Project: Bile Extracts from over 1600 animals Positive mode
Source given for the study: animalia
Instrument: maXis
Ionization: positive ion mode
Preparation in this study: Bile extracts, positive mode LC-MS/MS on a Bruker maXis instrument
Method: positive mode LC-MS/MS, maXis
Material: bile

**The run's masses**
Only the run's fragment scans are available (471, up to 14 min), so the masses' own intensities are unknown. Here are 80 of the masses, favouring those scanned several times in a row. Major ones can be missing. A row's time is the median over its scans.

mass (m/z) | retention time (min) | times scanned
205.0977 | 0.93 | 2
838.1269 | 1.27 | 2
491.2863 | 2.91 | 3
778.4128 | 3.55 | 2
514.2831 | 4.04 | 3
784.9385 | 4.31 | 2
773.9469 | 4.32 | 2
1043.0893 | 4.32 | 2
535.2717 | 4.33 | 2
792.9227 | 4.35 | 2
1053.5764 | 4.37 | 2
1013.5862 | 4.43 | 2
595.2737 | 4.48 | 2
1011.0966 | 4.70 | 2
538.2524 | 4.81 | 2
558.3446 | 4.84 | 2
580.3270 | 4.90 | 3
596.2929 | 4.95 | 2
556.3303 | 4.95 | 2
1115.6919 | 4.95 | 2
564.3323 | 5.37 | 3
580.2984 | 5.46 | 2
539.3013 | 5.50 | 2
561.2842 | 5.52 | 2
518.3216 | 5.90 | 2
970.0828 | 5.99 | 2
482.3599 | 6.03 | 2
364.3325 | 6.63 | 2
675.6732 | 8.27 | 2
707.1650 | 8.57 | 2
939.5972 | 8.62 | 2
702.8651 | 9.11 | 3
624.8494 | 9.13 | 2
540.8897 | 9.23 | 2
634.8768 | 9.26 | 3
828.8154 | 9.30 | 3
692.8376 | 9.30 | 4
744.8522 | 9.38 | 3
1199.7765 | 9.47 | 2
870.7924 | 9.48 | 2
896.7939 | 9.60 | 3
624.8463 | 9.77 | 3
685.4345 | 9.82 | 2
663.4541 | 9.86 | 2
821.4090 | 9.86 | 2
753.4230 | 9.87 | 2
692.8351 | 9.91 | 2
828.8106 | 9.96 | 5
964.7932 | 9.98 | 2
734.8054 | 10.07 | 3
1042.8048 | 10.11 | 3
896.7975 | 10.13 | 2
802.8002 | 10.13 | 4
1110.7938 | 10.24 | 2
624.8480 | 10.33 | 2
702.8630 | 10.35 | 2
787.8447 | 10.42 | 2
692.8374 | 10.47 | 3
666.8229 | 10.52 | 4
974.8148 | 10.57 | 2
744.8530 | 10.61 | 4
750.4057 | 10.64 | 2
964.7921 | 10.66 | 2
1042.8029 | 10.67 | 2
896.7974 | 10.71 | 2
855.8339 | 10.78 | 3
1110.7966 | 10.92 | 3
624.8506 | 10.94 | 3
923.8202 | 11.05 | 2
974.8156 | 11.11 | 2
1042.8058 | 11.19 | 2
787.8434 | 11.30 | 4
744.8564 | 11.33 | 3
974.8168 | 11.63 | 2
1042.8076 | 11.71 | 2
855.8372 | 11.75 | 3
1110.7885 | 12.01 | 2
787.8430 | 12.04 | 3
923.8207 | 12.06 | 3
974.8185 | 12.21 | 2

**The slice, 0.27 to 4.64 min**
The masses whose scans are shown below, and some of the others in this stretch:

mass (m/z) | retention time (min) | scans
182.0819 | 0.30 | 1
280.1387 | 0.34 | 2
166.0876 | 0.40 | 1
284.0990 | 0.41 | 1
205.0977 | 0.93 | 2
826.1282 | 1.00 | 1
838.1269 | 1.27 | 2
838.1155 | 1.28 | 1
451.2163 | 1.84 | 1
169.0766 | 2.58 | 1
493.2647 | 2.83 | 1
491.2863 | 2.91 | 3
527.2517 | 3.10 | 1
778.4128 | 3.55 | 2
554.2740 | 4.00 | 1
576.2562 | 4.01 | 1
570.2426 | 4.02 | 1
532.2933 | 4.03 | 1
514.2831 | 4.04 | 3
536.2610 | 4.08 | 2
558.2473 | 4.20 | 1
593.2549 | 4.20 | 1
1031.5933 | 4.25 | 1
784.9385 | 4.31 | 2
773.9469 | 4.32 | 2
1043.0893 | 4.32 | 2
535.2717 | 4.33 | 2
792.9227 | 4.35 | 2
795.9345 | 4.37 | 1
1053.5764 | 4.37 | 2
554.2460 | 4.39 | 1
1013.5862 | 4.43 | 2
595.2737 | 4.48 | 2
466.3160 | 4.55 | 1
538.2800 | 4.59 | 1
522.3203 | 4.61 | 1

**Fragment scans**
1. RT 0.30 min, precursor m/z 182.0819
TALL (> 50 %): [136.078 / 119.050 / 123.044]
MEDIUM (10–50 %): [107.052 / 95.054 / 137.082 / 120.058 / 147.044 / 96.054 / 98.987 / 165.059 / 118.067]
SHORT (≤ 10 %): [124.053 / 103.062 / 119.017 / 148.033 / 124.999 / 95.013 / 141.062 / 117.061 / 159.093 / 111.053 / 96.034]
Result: Best ion formula, uncertain: C9H12NO3+. This scan alone may not settle the call.

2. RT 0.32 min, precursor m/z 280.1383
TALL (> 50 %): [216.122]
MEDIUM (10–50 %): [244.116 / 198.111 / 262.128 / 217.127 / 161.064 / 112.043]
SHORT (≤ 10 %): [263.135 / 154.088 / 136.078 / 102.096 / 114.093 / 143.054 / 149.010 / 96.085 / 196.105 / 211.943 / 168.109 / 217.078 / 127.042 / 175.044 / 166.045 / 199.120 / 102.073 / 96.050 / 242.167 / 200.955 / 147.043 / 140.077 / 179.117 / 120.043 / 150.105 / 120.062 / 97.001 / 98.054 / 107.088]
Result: Best ion formula, uncertain: C11H22NO7+. (p = 0.52).
Candidates for C11H21NO7 [M+H]+, with the chance of each:
- CC(C)C(NCC(=O)C(O)C(O)C(O)CO)C(=O)O 0.21
- N-(1-Deoxy-1-fructosyl)valine, CC(C)C(NCC1(O)OC(CO)C(O)C1O)C(=O)O 0.11
- N-(1-deoxy-fructopyranos-1-yl)-valine betaine, CC(C)C(NCC1(O)OCC(O)C(O)C1O)C(=O)O 0.04
- something else 0.64
Peak formulas, by exact mass:
- 147.043 C9H7O2+
- 198.111 C10H16NO3+
- 216.122 C10H18NO4+
- 244.116 C11H18NO5+
- 262.128 C11H20NO6+

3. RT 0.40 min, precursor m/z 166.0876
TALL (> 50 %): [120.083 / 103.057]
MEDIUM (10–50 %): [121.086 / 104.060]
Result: Neutral losses: CH2O2 to 120.083. Candidate ion formulas, none certain: C6H16NO2S+, score 0.45.

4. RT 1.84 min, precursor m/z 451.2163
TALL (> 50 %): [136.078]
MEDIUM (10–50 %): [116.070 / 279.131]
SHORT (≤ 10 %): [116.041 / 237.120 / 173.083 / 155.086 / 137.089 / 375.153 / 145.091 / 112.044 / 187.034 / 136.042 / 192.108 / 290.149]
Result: Best ion formula, uncertain: C19H32N4NaO7+. This ion alone may not settle the call. Some main peaks are unassigned, so the spectrum may be mixed.

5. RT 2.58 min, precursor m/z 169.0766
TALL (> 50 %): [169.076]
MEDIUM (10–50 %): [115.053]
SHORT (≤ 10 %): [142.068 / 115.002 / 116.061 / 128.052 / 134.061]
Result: [M+H]+ of C11H8N2; best candidate, uncertain: Norharman, c1ccc2c(c1)[nH]c1cnccc12. (p = 0.58). Class: Indoles and derivatives. This scan alone may not settle the call.
Candidates for C11H8N2 [M+H]+, with the chance of each:
- Norharman, c1ccc2c(c1)[nH]c1cnccc12 0.58
- Carboline, c1ccc2c(c1)[nH]c1ncccc12 0.04
- something else 0.38
Peak formulas, by exact mass:
- 115.053 C9H7+
- 169.076 C11H9N2+ precursor

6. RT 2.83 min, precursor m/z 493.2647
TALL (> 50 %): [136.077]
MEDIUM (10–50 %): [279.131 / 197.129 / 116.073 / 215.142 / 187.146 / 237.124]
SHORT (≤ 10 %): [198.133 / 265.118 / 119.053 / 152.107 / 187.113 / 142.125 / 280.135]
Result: Likely formula C24H36N4O7 ([M+H]+, ion C24H37N4O7+).

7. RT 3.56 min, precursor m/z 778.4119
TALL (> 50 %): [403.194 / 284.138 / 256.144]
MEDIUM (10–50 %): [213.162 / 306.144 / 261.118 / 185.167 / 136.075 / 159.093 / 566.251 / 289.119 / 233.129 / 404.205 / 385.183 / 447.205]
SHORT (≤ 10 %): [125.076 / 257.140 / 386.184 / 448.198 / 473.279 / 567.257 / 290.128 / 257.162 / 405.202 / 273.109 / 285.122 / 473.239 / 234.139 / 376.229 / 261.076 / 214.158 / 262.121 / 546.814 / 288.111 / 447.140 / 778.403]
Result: Tentatively CCC(C)C(N)C(=O)NC(C(=O)NC(Cc1ccc(O)cc1)C(=O)N1CCCC1C(=O)NC(Cc1c[nH]c2ccccc12)C(=O)NC(C(=O)O)C(C)O)C(C)C or a related isomer (C40H55N7O9, [M+H]+). (p = 0.52).
Candidates for C40H55N7O9 [M+H]+, with the chance of each:
- CCC(C)C(N)C(=O)NC(C(=O)NC(Cc1ccc(O)cc1)C(=O)N1CCCC1C(=O)NC(Cc1c[nH]c2ccccc12)C(=O)NC(C(=O)O)C(C)O)C(C)C 0.23
- something else 0.77
Peak formulas, by exact mass:
- 136.075 C8H10NO+
- 213.162 C16H21+
- 214.158 C15H20N+
- 233.129 C13H17N2O2+
- 256.144 C15H18N3O+
- 261.118 C9H17N4O5+
- 284.138 C16H18N3O2+
- 285.122 C16H17N2O3+

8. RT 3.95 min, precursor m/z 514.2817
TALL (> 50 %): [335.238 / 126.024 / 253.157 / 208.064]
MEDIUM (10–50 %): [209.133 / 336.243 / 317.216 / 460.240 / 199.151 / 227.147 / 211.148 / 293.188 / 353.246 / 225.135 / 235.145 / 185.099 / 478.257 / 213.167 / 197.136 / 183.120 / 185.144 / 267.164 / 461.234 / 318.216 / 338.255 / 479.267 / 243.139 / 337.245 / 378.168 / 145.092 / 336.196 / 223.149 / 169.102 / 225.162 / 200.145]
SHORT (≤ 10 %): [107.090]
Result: Likely formula C26H43NO7S ([M+H]+, ion C26H44NO7S+). (p = 0.82). Class: Steroids and steroid derivatives.
Candidates for C26H43NO7S [M+H]+, with the chance of each:
- 7-oxo-taurodeoxycholate, CC(CCC(=O)NCCS(=O)(=O)O)C1CCC2C3C(=O)CC4CC(O)CCC4(C)C3CC(O)C12C 0.34
- something else 0.66
Peak formulas, by exact mass:
- 169.102 C13H13+
- 183.120 C11H19S+
- 185.099 C10H17OS+
- 197.136 C12H21S+
- 199.151 C12H23S+
- 200.145 C11H22NS+
- 208.064 C7H14NO4S+
- 209.133 C16H17+
- 211.148 C16H19+
- 213.167 C13H25S+
- 223.149 C17H19+
- 225.162 C17H21+
- 227.147 C13H23OS+
- 243.139 C16H19O2+
- 253.157 C18H21O+
- 267.164 C12H27O4S+
- 338.255 C16H36NO6+
- 353.246 C24H33O2+
- 461.234 C26H37O5S+
- 478.257 C26H40NO5S+

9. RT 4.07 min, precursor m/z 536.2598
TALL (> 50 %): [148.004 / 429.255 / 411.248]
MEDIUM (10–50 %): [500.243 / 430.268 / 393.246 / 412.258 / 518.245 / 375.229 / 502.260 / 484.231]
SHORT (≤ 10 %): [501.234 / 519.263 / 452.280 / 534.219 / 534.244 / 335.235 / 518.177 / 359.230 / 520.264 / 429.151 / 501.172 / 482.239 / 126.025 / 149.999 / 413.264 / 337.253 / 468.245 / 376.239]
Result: Appears at about the same time as scan 8, and together they fit one molecule, C26H43NO7S, as [M+H]+ there and [M+Na]+ here. So this ion is probably C26H43NNaO7S+.
Candidates for C26H43NO7S [M+Na]+, with the chance of each:
- 7-oxo-taurodeoxycholate, CC(CCC(=O)NCCS(=O)(=O)O)C1CCC2C3C(=O)CC4CC(O)CCC4(C)C3CC(O)C12C 0.26
- something else 0.74
Peak formulas, by exact mass:
- 149.999 C5H5NNaOS+
- 411.248 C24H36NaO4+
- 413.264 C24H38NaO4+
- 468.245 C24H38NO6S+

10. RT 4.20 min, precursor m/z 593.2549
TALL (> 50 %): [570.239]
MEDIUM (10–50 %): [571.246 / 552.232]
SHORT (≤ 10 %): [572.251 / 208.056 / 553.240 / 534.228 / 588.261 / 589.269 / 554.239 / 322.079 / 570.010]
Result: Best ion formula, uncertain: C29H46KO8S+. This ion alone may not settle the call. Some main peaks are unassigned, so the spectrum may be mixed.

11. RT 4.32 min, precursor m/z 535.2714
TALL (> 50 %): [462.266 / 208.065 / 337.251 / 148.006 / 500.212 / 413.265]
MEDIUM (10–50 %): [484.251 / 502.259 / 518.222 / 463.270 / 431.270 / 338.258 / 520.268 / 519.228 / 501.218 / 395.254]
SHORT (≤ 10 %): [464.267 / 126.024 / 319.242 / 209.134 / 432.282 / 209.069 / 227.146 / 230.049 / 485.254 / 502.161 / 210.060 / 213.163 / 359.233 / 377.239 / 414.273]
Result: Best ion formula, uncertain: C27H44NaO7S+. This ion alone may not settle the call. Some main peaks are unassigned, so the spectrum may be mixed.

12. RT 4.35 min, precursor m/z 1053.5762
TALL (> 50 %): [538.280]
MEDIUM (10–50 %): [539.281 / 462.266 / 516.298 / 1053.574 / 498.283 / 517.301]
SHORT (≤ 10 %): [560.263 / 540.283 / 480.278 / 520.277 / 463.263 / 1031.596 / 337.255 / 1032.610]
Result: Composition C52H90N2NaO14S2+; not identified further. Some main peaks are unassigned, so the spectrum may be mixed.

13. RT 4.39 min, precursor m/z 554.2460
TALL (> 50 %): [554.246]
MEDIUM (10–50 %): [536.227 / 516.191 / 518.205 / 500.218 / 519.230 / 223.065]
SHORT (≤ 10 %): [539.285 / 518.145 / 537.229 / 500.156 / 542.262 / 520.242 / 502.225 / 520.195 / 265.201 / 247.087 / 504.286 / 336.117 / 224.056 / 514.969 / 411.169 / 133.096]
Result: Best ion formula, uncertain: C29H36N3O8+. This scan alone may not settle the call.

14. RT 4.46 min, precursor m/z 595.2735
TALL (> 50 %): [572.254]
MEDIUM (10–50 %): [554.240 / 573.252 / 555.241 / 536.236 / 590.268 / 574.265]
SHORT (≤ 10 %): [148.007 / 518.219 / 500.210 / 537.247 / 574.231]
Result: Best ion formula, uncertain: C29H48KO8S+. This ion alone may not settle the call. Some main peaks are unassigned, so the spectrum may be mixed.

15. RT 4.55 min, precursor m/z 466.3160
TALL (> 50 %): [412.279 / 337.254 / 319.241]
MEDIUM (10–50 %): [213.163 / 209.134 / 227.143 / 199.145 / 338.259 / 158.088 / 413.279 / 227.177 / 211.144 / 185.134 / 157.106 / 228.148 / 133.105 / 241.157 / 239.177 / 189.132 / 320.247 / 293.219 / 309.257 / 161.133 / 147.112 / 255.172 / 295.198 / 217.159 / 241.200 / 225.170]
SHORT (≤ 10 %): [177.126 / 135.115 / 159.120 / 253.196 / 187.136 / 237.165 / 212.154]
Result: Composition C26H44NO6+; not identified further. This scan alone may not settle the call. (p = 0.98).
Peak formulas, by exact mass:
- 161.133 C12H17+
- 177.126 C12H17O+
- 185.134 C14H17+
- 209.134 C16H17+
- 213.163 C16H21+
- 217.159 C15H21O+
- 227.143 C16H19O+
- 227.177 C17H23+
- 237.165 C18H21+
- 239.177 C18H23+
- 241.157 C17H21O+
- 253.196 C19H25+
- 255.172 C18H23O+
- 309.257 C23H33+
- 319.241 C24H31+
- 337.254 C24H33O+

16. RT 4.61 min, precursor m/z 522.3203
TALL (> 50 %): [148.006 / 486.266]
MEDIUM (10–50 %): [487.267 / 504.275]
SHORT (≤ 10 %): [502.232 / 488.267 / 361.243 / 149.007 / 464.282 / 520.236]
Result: Composition C29H48NO5S+; not identified further. This scan alone may not settle the call. Some main peaks are unassigned, so the spectrum may be mixed.

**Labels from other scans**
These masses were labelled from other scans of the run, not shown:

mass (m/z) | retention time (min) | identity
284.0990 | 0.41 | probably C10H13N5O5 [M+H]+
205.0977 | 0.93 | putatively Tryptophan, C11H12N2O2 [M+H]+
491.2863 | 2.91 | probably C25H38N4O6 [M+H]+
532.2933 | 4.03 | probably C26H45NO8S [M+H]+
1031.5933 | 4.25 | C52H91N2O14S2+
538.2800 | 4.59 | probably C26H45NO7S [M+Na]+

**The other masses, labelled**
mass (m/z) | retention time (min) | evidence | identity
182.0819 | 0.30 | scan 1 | tentatively C9H12NO3+
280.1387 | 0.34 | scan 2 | tentatively C11H22NO7+
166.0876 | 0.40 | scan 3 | unknown
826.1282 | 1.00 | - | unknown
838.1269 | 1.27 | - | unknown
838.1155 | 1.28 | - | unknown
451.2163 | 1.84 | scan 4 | tentatively C19H32N4NaO7+ (the spectrum may be mixed)
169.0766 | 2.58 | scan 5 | tentatively Norharman, C11H8N2 [M+H]+
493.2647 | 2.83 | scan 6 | probably C24H36N4O7 [M+H]+
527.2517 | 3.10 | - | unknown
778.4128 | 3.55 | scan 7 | tentatively CCC(C)C(N)C(=O)NC(C(=O)NC(Cc1ccc(O)cc1)C(=O)N1CCCC1C(=O)NC(Cc1c[nH]c2ccccc12)C(=O)NC(C(=O)O)C(C)O)C(C)C or an isomer, C40H55N7O9 [M+H]+
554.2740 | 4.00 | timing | probably [M+Na]+ of the molecule that gives 532.2933 (C26H45NO8S)
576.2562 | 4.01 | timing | probably [M+2Na-H]+ of the molecule that gives 532.2933 (C26H45NO8S)
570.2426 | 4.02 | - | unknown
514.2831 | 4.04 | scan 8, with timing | probably [M+H-H2O]+ of the molecule that gives 532.2933 (C26H45NO8S)
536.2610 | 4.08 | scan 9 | probably C26H43NO7S [M+Na]+
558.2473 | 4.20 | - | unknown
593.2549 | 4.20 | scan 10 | tentatively C29H46KO8S+ (the spectrum may be mixed)
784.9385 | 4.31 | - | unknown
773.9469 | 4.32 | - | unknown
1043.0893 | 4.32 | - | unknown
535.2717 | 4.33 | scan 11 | tentatively C27H44NaO7S+ (the spectrum may be mixed)
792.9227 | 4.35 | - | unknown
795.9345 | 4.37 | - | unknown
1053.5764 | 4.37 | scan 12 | probably C52H90N2NaO14S2+ (the spectrum may be mixed)
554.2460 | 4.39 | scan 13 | tentatively C29H36N3O8+
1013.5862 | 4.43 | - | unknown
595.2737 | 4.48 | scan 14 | tentatively C29H48KO8S+ (the spectrum may be mixed)
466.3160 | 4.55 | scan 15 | probably C26H44NO6+
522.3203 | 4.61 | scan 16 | probably C29H48NO5S+ (the spectrum may be mixed)

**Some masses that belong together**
- At 4.03 min, 4 masses probably come from one molecule, C26H45NO8S: 532.2933 [M+H]+, 554.2740 [M+Na]+, 514.2831 [M+H-H2O]+ and 576.2562 [M+2Na-H]+.